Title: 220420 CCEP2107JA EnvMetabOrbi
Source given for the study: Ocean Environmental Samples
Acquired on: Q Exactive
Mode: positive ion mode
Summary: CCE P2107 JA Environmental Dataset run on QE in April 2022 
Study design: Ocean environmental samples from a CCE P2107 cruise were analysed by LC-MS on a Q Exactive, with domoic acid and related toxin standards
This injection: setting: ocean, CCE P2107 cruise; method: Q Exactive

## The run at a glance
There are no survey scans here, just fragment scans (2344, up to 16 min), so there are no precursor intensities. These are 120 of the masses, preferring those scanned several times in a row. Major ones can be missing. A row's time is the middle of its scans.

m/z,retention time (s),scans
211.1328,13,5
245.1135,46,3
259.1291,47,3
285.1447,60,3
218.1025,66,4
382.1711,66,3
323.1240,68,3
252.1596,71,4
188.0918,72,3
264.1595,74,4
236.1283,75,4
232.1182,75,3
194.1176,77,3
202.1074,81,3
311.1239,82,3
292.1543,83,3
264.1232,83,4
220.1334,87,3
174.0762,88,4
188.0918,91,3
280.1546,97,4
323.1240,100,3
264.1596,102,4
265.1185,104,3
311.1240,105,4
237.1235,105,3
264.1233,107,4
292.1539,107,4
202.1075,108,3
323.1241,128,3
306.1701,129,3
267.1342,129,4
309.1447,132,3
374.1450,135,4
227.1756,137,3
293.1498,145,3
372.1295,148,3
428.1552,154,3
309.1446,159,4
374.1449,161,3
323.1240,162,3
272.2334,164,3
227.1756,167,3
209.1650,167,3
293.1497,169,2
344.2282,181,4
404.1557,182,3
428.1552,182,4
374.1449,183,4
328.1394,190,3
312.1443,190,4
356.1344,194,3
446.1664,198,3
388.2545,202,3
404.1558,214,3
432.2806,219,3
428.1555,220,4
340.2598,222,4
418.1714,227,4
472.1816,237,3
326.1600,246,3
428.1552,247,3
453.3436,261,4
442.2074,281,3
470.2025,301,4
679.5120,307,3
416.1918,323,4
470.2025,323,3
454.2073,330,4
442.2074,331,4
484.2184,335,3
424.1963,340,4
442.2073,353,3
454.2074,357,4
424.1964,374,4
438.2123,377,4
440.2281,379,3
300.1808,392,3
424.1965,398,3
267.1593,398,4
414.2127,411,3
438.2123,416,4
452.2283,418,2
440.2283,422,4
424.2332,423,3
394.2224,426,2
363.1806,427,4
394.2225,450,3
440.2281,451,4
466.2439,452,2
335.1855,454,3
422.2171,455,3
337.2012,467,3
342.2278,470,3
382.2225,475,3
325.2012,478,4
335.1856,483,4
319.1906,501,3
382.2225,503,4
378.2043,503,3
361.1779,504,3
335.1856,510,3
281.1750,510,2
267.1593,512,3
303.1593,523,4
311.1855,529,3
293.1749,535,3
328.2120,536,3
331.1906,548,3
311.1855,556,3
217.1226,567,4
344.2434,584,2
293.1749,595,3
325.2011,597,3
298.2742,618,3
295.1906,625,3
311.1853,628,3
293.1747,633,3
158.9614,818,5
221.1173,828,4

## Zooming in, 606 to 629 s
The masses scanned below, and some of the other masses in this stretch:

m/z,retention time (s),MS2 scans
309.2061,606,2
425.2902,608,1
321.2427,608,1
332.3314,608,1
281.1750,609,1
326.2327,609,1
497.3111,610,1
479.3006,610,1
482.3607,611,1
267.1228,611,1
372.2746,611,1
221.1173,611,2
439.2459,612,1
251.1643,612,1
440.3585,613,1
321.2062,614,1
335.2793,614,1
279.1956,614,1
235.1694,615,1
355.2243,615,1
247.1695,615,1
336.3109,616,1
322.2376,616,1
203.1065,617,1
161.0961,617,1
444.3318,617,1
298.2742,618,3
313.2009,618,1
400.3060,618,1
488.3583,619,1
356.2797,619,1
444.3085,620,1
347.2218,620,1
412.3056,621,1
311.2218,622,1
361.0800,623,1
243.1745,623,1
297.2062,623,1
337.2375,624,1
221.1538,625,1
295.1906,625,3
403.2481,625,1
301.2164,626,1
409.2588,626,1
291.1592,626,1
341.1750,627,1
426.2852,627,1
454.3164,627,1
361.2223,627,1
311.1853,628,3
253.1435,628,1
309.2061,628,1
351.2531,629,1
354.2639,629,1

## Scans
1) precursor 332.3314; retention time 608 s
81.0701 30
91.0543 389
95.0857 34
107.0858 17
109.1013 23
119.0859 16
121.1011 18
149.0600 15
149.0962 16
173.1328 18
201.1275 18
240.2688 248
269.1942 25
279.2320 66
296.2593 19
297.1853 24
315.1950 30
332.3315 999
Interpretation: [M]+ of C23H42N; probably Benzyl-dimethyl-tetradecylammonium, CCCCCCCCCCCCCC[N+](C)(C)Cc1ccccc1 or a near isomer. Class: Benzene and substituted derivatives.
Assigned peaks:
  m/z 332.3315 C23H42N+ precursor
  m/z 240.2688 C16H34N+ loss of C7H8
  m/z 173.1328 C13H17+
  m/z 121.1011 C9H13+
  m/z 119.0859 C9H11+
  m/z 109.1013 C8H13+
  m/z 107.0858 C8H11+
  m/z 95.0857 C7H11+
  m/z 91.0543 C7H7+
  m/z 81.0701 C6H9+

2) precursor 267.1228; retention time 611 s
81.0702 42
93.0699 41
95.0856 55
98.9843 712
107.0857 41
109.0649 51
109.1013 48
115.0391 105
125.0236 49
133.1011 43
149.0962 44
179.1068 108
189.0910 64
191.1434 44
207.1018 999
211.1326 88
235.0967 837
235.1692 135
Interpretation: Ion C14H19O5+, likely [M+H]+ of C14H18O5; structure open.
Assigned peaks:
  m/z 235.0967 C13H15O4+ loss of CH4O
  m/z 211.1326 C12H19O3+ loss of C2O2
  m/z 207.1018 C12H15O3+ loss of C2H4O2
  m/z 189.0910 C12H13O2+ loss of C2H6O3
  m/z 179.1068 C11H15O2+ loss of C3H4O3
  m/z 149.0962 C10H13O+
  m/z 133.1011 C10H13+
  m/z 125.0236 C6H5O3+
  m/z 115.0391 C5H7O3+
  m/z 109.1013 C8H13+
  m/z 109.0649 C7H9O+
  m/z 107.0857 C8H11+
  m/z 95.0856 C7H11+
  m/z 93.0699 C7H9+
  m/z 81.0702 C6H9+

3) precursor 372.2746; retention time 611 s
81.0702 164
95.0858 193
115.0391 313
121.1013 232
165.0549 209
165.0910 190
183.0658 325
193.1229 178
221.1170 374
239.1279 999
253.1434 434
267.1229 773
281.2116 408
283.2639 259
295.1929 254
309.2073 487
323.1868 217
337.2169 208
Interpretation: Ion C20H38NO5+, likely [M+NH4]+ of C20H34O5; structure open. This scan alone may not settle the call.
Assigned peaks:
  m/z 309.2073 C18H29O4+
  m/z 283.2639 C18H35O2+ loss of C2H3NO3
  m/z 281.2116 C17H29O3+ loss of C3H9NO2
  m/z 193.1229 C12H17O2+
  m/z 183.0658 C9H11O4+
  m/z 165.0910 C10H13O2+
  m/z 165.0549 C9H9O3+
  m/z 121.1013 C9H13+
  m/z 115.0391 C5H7O3+
  m/z 95.0858 C7H11+
  m/z 81.0702 C6H9+

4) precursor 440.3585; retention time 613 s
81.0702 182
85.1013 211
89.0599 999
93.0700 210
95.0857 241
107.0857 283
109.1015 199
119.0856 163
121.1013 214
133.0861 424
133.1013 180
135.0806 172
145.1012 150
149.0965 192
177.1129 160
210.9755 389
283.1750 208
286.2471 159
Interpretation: Ion C22H50NO7+, likely [M+NH4]+ of C22H46O7; structure open. Class: Organooxygen compounds. This scan alone may not settle the call.
Candidates for C22H46O7 [M+NH4]+, with the chance of each:
  CCCCCCCCCCOCCOCCOCCOCCOCCOCCO, p=0.41
  CC(C)CCCCCCCOCCOCCOCCOCCOCCOCCO, p=0.05
  something else, p=0.54
Assigned peaks:
  m/z 283.1750 C12H27O7+
  m/z 177.1129 C8H17O4+
  m/z 149.0965 C10H13O+
  m/z 145.1012 C11H13+
  m/z 135.0806 C9H11O+
  m/z 133.1013 C10H13+
  m/z 133.0861 C6H13O3+
  m/z 121.1013 C9H13+
  m/z 119.0856 C9H11+
  m/z 109.1015 C8H13+
  m/z 107.0857 C8H11+
  m/z 95.0857 C7H11+
  m/z 93.0700 C7H9+
  m/z 89.0599 C4H9O2+
  m/z 85.1013 C6H13+
  m/z 81.0702 C6H9+

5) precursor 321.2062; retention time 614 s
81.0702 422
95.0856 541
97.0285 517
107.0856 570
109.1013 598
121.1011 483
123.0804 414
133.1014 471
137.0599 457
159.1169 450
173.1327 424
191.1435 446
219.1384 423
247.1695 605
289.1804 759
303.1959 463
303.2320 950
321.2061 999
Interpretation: The ion is C19H29O4+.
Assigned peaks:
  m/z 321.2061 C19H29O4+ precursor
  m/z 303.1959 C19H27O3+ loss of H2O
  m/z 289.1804 C18H25O3+ loss of CH4O
  m/z 247.1695 C16H23O2+ loss of C3H6O2
  m/z 219.1384 C14H19O2+
  m/z 191.1435 C13H19O+
  m/z 173.1327 C13H17+
  m/z 159.1169 C12H15+
  m/z 137.0599 C8H9O2+
  m/z 133.1014 C10H13+
  m/z 123.0804 C8H11O+
  m/z 121.1011 C9H13+
  m/z 109.1013 C8H13+
  m/z 107.0856 C8H11+
  m/z 97.0285 C5H5O2+
  m/z 95.0856 C7H11+
  m/z 81.0702 C6H9+

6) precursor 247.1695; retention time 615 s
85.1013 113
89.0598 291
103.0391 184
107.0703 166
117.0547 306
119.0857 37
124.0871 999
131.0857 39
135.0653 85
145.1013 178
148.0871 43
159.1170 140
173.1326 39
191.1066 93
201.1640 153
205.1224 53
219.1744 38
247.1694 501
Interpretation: The ion is C16H23O2+.

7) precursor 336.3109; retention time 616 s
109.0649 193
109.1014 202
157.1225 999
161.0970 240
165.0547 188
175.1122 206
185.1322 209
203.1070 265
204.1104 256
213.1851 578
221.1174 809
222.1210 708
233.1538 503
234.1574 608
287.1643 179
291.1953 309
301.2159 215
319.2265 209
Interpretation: The ion is C18H42NO4+. This scan alone may not settle the call. Some main peaks are unassigned, so the spectrum may be mixed.

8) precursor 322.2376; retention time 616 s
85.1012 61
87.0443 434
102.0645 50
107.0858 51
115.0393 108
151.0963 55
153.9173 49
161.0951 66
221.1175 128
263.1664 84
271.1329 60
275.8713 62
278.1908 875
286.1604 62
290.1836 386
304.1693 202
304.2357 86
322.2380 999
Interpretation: Ion formula probably C19H32NO3+. This scan alone may not settle the call.

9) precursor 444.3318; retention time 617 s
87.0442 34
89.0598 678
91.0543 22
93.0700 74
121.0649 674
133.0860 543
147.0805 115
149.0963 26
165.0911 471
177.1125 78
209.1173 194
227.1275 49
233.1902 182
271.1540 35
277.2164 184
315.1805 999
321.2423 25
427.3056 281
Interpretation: [M+NH4]+ of C24H42O6, probably CC(C)(C)CC(C)(C)c1ccc(OCCOCCOCCOCCOCCO)cc1. Class: Benzene and substituted derivatives.
Candidates for C24H42O6 [M+NH4]+, with the chance of each:
  CC(C)(C)CC(C)(C)c1ccc(OCCOCCOCCOCCOCCO)cc1, p=0.77
  something else, p=0.23
Assigned peaks:
  m/z 427.3056 C24H43O6+ loss of NH3
  m/z 315.1805 C16H27O6+
  m/z 233.1902 C16H25O+
  m/z 227.1275 C12H19O4+
  m/z 209.1173 C12H17O3+
  m/z 165.0911 C10H13O2+
  m/z 147.0805 C10H11O+
  m/z 121.0649 C8H9O+
  m/z 93.0700 C7H9+

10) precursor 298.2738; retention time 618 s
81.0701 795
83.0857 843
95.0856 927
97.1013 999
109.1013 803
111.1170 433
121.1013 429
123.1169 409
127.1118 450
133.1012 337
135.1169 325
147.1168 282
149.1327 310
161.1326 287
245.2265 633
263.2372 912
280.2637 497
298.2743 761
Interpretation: The ion is C18H36NO2+. Class: Fatty Acyls.
Assigned peaks:
  m/z 298.2743 C18H36NO2+ precursor
  m/z 280.2637 C18H34NO+ loss of H2O
  m/z 263.2372 C18H31O+ loss of H2O + NH3
  m/z 245.2265 C18H29+ loss of 2 H2O + NH3
  m/z 161.1326 C12H17+
  m/z 149.1327 C11H17+
  m/z 147.1168 C11H15+
  m/z 135.1169 C10H15+
  m/z 133.1012 C10H13+
  m/z 127.1118 C8H15O+
  m/z 123.1169 C9H15+
  m/z 121.1013 C9H13+
  m/z 111.1170 C8H15+
  m/z 109.1013 C8H13+
  m/z 97.1013 C7H13+
  m/z 95.0856 C7H11+
  m/z 83.0857 C6H11+
  m/z 81.0701 C6H9+

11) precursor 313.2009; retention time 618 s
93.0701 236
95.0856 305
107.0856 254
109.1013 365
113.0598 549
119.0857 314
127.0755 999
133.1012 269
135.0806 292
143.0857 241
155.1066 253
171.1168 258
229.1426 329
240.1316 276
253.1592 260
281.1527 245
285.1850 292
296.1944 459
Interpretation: Ion formula probably C17H29O5+.
Assigned peaks:
  m/z 171.1168 C13H15+
  m/z 155.1066 C9H15O2+
  m/z 143.0857 C11H11+
  m/z 135.0806 C9H11O+
  m/z 133.1012 C10H13+
  m/z 127.0755 C7H11O2+
  m/z 119.0857 C9H11+
  m/z 113.0598 C6H9O2+
  m/z 109.1013 C8H13+
  m/z 107.0856 C8H11+
  m/z 95.0856 C7H11+
  m/z 93.0701 C7H9+

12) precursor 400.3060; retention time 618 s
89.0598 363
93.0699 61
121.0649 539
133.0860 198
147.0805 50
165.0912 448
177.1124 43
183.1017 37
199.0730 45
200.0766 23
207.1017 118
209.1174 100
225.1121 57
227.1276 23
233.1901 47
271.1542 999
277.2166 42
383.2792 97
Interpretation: The ion is C22H42NO5+. Class: Benzene and substituted derivatives.
Assigned peaks:
  m/z 383.2792 C22H39O5+ loss of NH3
  m/z 271.1542 C14H23O5+
  m/z 209.1174 C12H17O3+
  m/z 207.1017 C12H15O3+
  m/z 165.0912 C10H13O2+
  m/z 147.0805 C10H11O+
  m/z 121.0649 C8H9O+
  m/z 93.0699 C7H9+

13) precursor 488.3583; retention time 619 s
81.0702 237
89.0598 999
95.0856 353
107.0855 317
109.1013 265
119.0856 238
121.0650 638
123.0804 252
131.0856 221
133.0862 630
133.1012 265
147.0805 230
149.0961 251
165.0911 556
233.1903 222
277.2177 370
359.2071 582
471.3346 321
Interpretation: Ion C26H50NO7+, likely [M+NH4]+ of C26H46O7; structure open. Class: Benzene and substituted derivatives.
Candidates for C26H46O7 [M+NH4]+, with the chance of each:
  CC(C)(C)CC(C)(C)c1ccc(OCCOCCOCCOCCOCCOCCO)cc1, p=0.51
  something else, p=0.49
Assigned peaks:
  m/z 359.2071 C18H31O7+
  m/z 233.1903 C16H25O+
  m/z 165.0911 C10H13O2+
  m/z 149.0961 C10H13O+
  m/z 147.0805 C10H11O+
  m/z 133.1012 C10H13+
  m/z 131.0856 C10H11+
  m/z 123.0804 C8H11O+
  m/z 121.0650 C8H9O+
  m/z 119.0856 C9H11+
  m/z 109.1013 C8H13+
  m/z 107.0855 C8H11+
  m/z 95.0856 C7H11+
  m/z 81.0702 C6H9+

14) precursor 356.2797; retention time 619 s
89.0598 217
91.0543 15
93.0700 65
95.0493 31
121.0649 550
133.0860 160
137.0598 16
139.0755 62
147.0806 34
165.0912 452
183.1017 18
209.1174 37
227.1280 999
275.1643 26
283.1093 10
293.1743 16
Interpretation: The ion is C20H38NO4+. Class: Benzene and substituted derivatives.
Assigned peaks:
  m/z 227.1280 C12H19O4+
  m/z 165.0912 C10H13O2+
  m/z 139.0755 C8H11O2+
  m/z 121.0649 C8H9O+
  m/z 93.0700 C7H9+

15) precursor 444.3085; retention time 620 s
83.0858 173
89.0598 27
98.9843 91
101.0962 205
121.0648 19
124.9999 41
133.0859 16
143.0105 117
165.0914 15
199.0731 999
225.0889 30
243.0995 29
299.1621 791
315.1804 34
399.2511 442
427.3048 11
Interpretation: Ion C20H47NO7P+, likely [M+NH4]+ of C20H43O7P; structure open.
Candidates for C20H43O7P [M+NH4]+, with the chance of each:
  CCCCCCOCCOP(=O)(OCCOCCCC)OCCOCCCC (in silico), p=0.10
  something else, p=0.90
Assigned peaks:
  m/z 399.2511 C18H40O7P+ loss of C2H7N
  m/z 299.1621 C12H28O6P+
  m/z 199.0731 C6H16O5P+
  m/z 143.0105 C2H8O5P+
  m/z 124.9999 C2H6O4P+
  m/z 101.0962 C6H13O+
  m/z 98.9843 H4O4P+
  m/z 83.0858 C6H11+

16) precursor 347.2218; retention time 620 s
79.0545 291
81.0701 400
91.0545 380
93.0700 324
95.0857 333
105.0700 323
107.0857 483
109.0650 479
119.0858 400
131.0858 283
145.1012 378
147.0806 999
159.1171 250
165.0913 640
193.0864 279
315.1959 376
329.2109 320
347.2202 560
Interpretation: Ion C21H31O4+, likely [M+H]+ of C21H30O4; structure open.
Assigned peaks:
  m/z 347.2202 C21H31O4+ precursor
  m/z 329.2109 C21H29O3+ loss of H2O
  m/z 315.1959 C20H27O3+ loss of CH4O
  m/z 193.0864 C11H13O3+
  m/z 165.0913 C10H13O2+
  m/z 159.1171 C12H15+
  m/z 147.0806 C10H11O+
  m/z 145.1012 C11H13+
  m/z 131.0858 C10H11+
  m/z 119.0858 C9H11+
  m/z 109.0650 C7H9O+
  m/z 107.0857 C8H11+
  m/z 105.0700 C8H9+
  m/z 95.0857 C7H11+
  m/z 93.0700 C7H9+
  m/z 91.0545 C7H7+
  m/z 81.0701 C6H9+
  m/z 79.0545 C6H7+

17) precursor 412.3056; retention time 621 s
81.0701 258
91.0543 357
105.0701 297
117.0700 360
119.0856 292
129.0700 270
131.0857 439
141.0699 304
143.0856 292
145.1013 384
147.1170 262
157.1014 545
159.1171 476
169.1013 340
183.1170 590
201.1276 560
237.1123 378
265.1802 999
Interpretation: Ion C23H42NO5+, likely [M+NH4]+ of C23H38O5; structure open.
Assigned peaks:
  m/z 265.1802 C16H25O3+
  m/z 201.1276 C14H17O+
  m/z 183.1170 C14H15+
  m/z 169.1013 C13H13+
  m/z 159.1171 C12H15+
  m/z 157.1014 C12H13+
  m/z 147.1170 C11H15+
  m/z 145.1013 C11H13+
  m/z 143.0856 C11H11+
  m/z 141.0699 C11H9+
  m/z 131.0857 C10H11+
  m/z 129.0700 C10H9+
  m/z 119.0856 C9H11+
  m/z 117.0700 C9H9+
  m/z 105.0701 C8H9+
  m/z 91.0543 C7H7+
  m/z 81.0701 C6H9+

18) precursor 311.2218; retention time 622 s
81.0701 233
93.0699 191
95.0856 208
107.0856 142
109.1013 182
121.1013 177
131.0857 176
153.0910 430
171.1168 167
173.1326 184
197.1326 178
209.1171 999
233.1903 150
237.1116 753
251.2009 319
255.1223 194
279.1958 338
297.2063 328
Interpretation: The ion is C18H31O4+.
Assigned peaks:
  m/z 297.2063 C17H29O4+ loss of CH2
  m/z 279.1958 C17H27O3+ loss of CH4O
  m/z 251.2009 C16H27O2+ loss of C2H4O2
  m/z 233.1903 C16H25O+ loss of C2H6O3
  m/z 209.1171 C12H17O3+
  m/z 197.1326 C15H17+
  m/z 171.1168 C13H15+
  m/z 153.0910 C9H13O2+
  m/z 131.0857 C10H11+
  m/z 121.1013 C9H13+
  m/z 109.1013 C8H13+
  m/z 107.0856 C8H11+
  m/z 95.0856 C7H11+
  m/z 93.0699 C7H9+
  m/z 81.0701 C6H9+

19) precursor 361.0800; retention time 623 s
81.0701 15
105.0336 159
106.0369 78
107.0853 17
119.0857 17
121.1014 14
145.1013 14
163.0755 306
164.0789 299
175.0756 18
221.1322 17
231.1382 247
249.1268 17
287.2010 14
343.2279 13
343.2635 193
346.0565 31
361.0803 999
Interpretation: Fragments with one fitting formula: 119.0857 C9H11+, 107.0853 C8H11+.

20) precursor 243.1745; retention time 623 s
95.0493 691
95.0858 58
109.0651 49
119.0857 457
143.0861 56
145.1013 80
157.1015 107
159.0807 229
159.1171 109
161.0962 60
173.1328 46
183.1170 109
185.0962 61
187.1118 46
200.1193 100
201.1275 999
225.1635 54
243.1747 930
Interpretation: The ion is C17H23O+.
Assigned peaks:
  m/z 243.1747 C17H23O+ precursor
  m/z 225.1635 C17H21+ loss of H2O
  m/z 201.1275 C14H17O+ loss of C3H6
  m/z 200.1193 C14H16O+•
  m/z 187.1118 C13H15O+ loss of C4H8
  m/z 185.0962 C13H13O+ loss of C4H10
  m/z 183.1170 C14H15+ loss of C3H8O
  m/z 173.1328 C13H17+ loss of C4H6O
  m/z 161.0962 C11H13O+ loss of C6H10
  m/z 159.1171 C12H15+ loss of C5H8O
  m/z 159.0807 C11H11O+ loss of C6H12
  m/z 157.1015 C12H13+ loss of C5H10O
  m/z 145.1013 C11H13+ loss of C6H10O
  m/z 143.0861 C11H11+
  m/z 119.0857 C9H11+
  m/z 109.0651 C7H9O+
  m/z 95.0858 C7H11+
  m/z 95.0493 C6H7O+

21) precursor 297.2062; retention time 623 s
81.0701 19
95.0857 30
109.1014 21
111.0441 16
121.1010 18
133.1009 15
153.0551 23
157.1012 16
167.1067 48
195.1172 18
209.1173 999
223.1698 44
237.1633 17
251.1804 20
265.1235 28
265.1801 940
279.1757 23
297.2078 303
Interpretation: Ion C17H29O4+, likely [M+H]+ of C17H28O4; structure open.
Assigned peaks:
  m/z 297.2078 C17H29O4+ precursor
  m/z 265.1801 C16H25O3+ loss of CH4O
  m/z 223.1698 C14H23O2+ loss of C3H6O2
  m/z 209.1173 C12H17O3+ loss of C5H12O
  m/z 167.1067 C10H15O2+

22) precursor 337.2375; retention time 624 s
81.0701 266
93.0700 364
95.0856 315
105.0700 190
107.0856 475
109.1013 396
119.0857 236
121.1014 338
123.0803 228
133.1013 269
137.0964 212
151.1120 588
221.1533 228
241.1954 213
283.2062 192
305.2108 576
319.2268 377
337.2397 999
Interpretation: The ion is C20H33O4+.
Assigned peaks:
  m/z 337.2397 C20H33O4+ precursor
  m/z 319.2268 C20H31O3+ loss of H2O
  m/z 305.2108 C19H29O3+ loss of CH4O
  m/z 283.2062 C20H27O+ loss of 3 H2O
  m/z 241.1954 C18H25+
  m/z 221.1533 C14H21O2+
  m/z 151.1120 C10H15O+
  m/z 137.0964 C9H13O+
  m/z 133.1013 C10H13+
  m/z 123.0803 C8H11O+
  m/z 121.1014 C9H13+
  m/z 119.0857 C9H11+
  m/z 109.1013 C8H13+
  m/z 107.0856 C8H11+
  m/z 105.0700 C8H9+
  m/z 95.0856 C7H11+
  m/z 93.0700 C7H9+
  m/z 81.0701 C6H9+

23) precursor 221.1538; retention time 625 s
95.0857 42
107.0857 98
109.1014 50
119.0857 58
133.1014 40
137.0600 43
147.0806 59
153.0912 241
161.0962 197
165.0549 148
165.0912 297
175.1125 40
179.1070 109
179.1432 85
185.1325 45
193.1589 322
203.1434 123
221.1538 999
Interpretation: The ion is C14H21O2+.
Assigned peaks:
  m/z 221.1538 C14H21O2+ precursor
  m/z 203.1434 C14H19O+ loss of H2O
  m/z 193.1589 C13H21O+ loss of CO
  m/z 185.1325 C14H17+ loss of 2 H2O
  m/z 179.1432 C12H19O+ loss of C2H2O
  m/z 179.1070 C11H15O2+ loss of C3H6
  m/z 175.1125 C12H15O+ loss of C2H6O
  m/z 165.0912 C10H13O2+ loss of C4H8
  m/z 161.0962 C11H13O+ loss of C3H8O
  m/z 153.0912 C9H13O2+ loss of C5H8
  m/z 147.0806 C10H11O+ loss of C4H10O
  m/z 137.0600 C8H9O2+ loss of C6H12
  m/z 133.1014 C10H13+ loss of C4H8O2
  m/z 119.0857 C9H11+
  m/z 109.1014 C8H13+
  m/z 107.0857 C8H11+
  m/z 95.0857 C7H11+

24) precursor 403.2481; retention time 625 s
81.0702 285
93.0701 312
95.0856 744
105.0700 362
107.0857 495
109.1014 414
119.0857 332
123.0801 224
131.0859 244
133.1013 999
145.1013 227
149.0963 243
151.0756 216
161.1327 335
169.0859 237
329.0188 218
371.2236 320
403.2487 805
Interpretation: The ion is C24H35O5+.
Assigned peaks:
  m/z 403.2487 C24H35O5+ precursor
  m/z 169.0859 C9H13O3+
  m/z 161.1327 C12H17+
  m/z 151.0756 C9H11O2+
  m/z 149.0963 C10H13O+
  m/z 145.1013 C11H13+
  m/z 133.1013 C10H13+
  m/z 131.0859 C10H11+
  m/z 123.0801 C8H11O+
  m/z 119.0857 C9H11+
  m/z 109.1014 C8H13+
  m/z 107.0857 C8H11+
  m/z 105.0700 C8H9+
  m/z 95.0856 C7H11+
  m/z 93.0701 C7H9+
  m/z 81.0702 C6H9+

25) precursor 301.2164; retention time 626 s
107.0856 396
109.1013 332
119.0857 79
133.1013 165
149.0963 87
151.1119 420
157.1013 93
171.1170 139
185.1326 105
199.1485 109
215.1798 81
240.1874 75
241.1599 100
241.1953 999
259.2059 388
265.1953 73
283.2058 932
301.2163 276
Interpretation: The ion is C20H29O2+.
Assigned peaks:
  m/z 301.2163 C20H29O2+ precursor
  m/z 283.2058 C20H27O+ loss of H2O
  m/z 265.1953 C20H25+ loss of 2 H2O
  m/z 259.2059 C18H27O+ loss of C2H2O
  m/z 241.1953 C18H25+ loss of C2H4O2
  m/z 241.1599 C17H21O+ loss of C3H8O
  m/z 215.1798 C16H23+ loss of C4H6O2
  m/z 199.1485 C15H19+
  m/z 185.1326 C14H17+
  m/z 171.1170 C13H15+
  m/z 157.1013 C12H13+
  m/z 151.1119 C10H15O+
  m/z 149.0963 C10H13O+
  m/z 133.1013 C10H13+
  m/z 119.0857 C9H11+
  m/z 109.1013 C8H13+
  m/z 107.0856 C8H11+

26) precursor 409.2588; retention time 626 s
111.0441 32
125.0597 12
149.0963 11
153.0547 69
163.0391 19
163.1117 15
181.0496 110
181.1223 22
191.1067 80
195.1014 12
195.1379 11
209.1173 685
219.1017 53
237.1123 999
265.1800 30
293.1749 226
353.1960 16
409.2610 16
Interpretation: Ion formula probably C23H37O6+.
Assigned peaks:
  m/z 409.2610 C23H37O6+ precursor
  m/z 293.1749 C17H25O4+
  m/z 237.1123 C13H17O4+
  m/z 219.1017 C13H15O3+
  m/z 209.1173 C12H17O3+
  m/z 191.1067 C12H15O2+
  m/z 181.0496 C9H9O4+
  m/z 153.0547 C8H9O3+

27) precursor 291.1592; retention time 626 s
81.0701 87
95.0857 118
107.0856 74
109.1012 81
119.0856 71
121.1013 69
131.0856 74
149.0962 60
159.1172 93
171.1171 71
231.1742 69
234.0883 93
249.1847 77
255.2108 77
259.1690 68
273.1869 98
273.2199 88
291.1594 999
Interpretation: Ion C17H23O4+, likely [M+H]+ of C17H22O4; structure open.
Assigned peaks:
  m/z 291.1594 C17H23O4+ precursor
  m/z 234.0883 C13H14O4+•
  m/z 171.1171 C13H15+
  m/z 159.1172 C12H15+
  m/z 149.0962 C10H13O+
  m/z 131.0856 C10H11+
  m/z 121.1013 C9H13+
  m/z 119.0856 C9H11+
  m/z 109.1012 C8H13+
  m/z 107.0856 C8H11+
  m/z 95.0857 C7H11+
  m/z 81.0701 C6H9+

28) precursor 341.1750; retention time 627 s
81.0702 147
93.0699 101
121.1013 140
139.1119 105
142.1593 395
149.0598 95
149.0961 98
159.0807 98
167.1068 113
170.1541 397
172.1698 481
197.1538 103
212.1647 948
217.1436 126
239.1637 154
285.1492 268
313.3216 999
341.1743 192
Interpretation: Ion formula probably C21H25O4+. Another ion of the same compound would help confirm this. Some main peaks are unassigned, so the spectrum may be mixed.

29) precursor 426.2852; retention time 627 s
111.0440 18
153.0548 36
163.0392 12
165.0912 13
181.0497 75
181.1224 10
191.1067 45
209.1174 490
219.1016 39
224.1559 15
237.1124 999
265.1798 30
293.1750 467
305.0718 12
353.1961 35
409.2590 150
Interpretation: Ion C23H40NO6+, likely [M+NH4]+ of C23H36O6; structure open.
Assigned peaks:
  m/z 409.2590 C23H37O6+ loss of NH3
  m/z 293.1750 C17H25O4+
  m/z 237.1124 C13H17O4+
  m/z 209.1174 C12H17O3+
  m/z 191.1067 C12H15O2+
  m/z 181.0497 C9H9O4+

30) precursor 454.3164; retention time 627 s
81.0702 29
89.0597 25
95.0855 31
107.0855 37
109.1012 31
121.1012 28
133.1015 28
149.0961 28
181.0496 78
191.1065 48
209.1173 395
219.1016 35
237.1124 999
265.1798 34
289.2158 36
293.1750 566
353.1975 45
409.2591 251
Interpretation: Ion C25H44NO6+, likely [M+NH4]+ of C25H40O6; structure open.
Assigned peaks:
  m/z 409.2591 C23H37O6+ loss of C2H7N
  m/z 293.1750 C17H25O4+
  m/z 237.1124 C13H17O4+
  m/z 209.1173 C12H17O3+
  m/z 191.1065 C12H15O2+
  m/z 181.0496 C9H9O4+

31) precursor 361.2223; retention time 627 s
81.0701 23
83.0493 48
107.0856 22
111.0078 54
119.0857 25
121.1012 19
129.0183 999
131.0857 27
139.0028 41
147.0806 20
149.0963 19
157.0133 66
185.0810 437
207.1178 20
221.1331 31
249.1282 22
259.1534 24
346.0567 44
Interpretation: Tributyl citrate, CCCCOC(=O)CC(O)(CC(=O)OCCCC)C(=O)OCCCC or a close isomer (C18H32O7, [M+H]+). Class: Carboxylic acids and derivatives.
Candidates for C18H32O7 [M+H]+, with the chance of each:
  Tributyl citrate, CCCCOC(=O)CC(O)(CC(=O)OCCCC)C(=O)OCCCC, p=0.29
  tris(2-methylpropyl) 2-hydroxypropane-1,2,3-tricarboxylate, CC(C)COC(=O)CC(O)(CC(=O)OCC(C)C)C(=O)OCC(C)C, p=0.04
  something else, p=0.67
Assigned peaks:
  m/z 185.0810 C9H13O4+
  m/z 157.0133 C6H5O5+
  m/z 129.0183 C5H5O4+
  m/z 111.0078 C5H3O3+
  m/z 83.0493 C5H7O+

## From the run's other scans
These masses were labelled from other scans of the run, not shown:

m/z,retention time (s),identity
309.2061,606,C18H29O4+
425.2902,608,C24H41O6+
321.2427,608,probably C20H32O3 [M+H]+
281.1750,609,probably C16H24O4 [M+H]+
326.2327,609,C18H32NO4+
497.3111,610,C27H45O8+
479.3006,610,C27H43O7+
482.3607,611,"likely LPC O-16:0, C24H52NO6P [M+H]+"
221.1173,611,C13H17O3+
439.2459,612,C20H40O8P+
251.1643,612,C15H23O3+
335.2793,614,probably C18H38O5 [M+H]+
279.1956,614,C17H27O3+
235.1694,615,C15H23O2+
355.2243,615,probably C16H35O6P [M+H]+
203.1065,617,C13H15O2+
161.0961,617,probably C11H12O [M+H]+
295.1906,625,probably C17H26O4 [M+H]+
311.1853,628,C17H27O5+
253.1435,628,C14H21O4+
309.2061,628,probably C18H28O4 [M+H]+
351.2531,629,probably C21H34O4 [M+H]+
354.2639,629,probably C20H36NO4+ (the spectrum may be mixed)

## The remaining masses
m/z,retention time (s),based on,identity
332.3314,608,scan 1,"likely Benzyl-dimethyl-tetradecylammonium or an isomer, C23H42N [M]+, usually a lab contaminant"
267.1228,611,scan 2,probably C14H18O5 [M+H]+
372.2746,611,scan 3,probably C20H34O5 [M+NH4]+
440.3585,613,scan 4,probably C22H46O7 [M+NH4]+
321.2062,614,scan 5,C19H29O4+
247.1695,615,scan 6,probably C16H23O2+
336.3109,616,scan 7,probably C18H42NO4+ (the spectrum may be mixed)
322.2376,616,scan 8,tentatively C19H32NO3+
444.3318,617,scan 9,"likely CC(C)(C)CC(C)(C)c1ccc(OCCOCCOCCOCCOCCO)cc1, C24H42O6 [M+NH4]+, usually a lab contaminant"
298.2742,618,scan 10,C18H36NO2+
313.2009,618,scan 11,tentatively C17H29O5+
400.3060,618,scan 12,C22H42NO5+
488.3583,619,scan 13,probably C26H46O7 [M+NH4]+
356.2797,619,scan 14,C20H38NO4+
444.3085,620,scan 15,probably C20H43O7P [M+NH4]+
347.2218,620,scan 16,probably C21H30O4 [M+H]+
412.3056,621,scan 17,probably C23H38O5 [M+NH4]+
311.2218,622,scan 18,C18H31O4+
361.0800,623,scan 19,unassigned
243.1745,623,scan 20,C17H23O+
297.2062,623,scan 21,probably C17H28O4 [M+H]+
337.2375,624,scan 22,C20H33O4+
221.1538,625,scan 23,C14H21O2+
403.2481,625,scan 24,C24H35O5+
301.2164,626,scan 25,C20H29O2+
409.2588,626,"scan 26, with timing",probably [M+H]+ of the molecule that gives 426.2852 (C23H36O6)
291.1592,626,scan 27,probably C17H22O4 [M+H]+
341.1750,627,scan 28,tentatively C21H25O4+ (the spectrum may be mixed)
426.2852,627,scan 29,probably C23H36O6 [M+NH4]+
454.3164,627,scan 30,probably C25H40O6 [M+NH4]+
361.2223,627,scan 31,"Tributyl citrate or an isomer, C18H32O7 [M+H]+, usually a lab contaminant"

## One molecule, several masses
- At 627 s, 2 masses probably come from one molecule, C23H36O6: 426.2852 [M+NH4]+ and 409.2588 [M+H]+.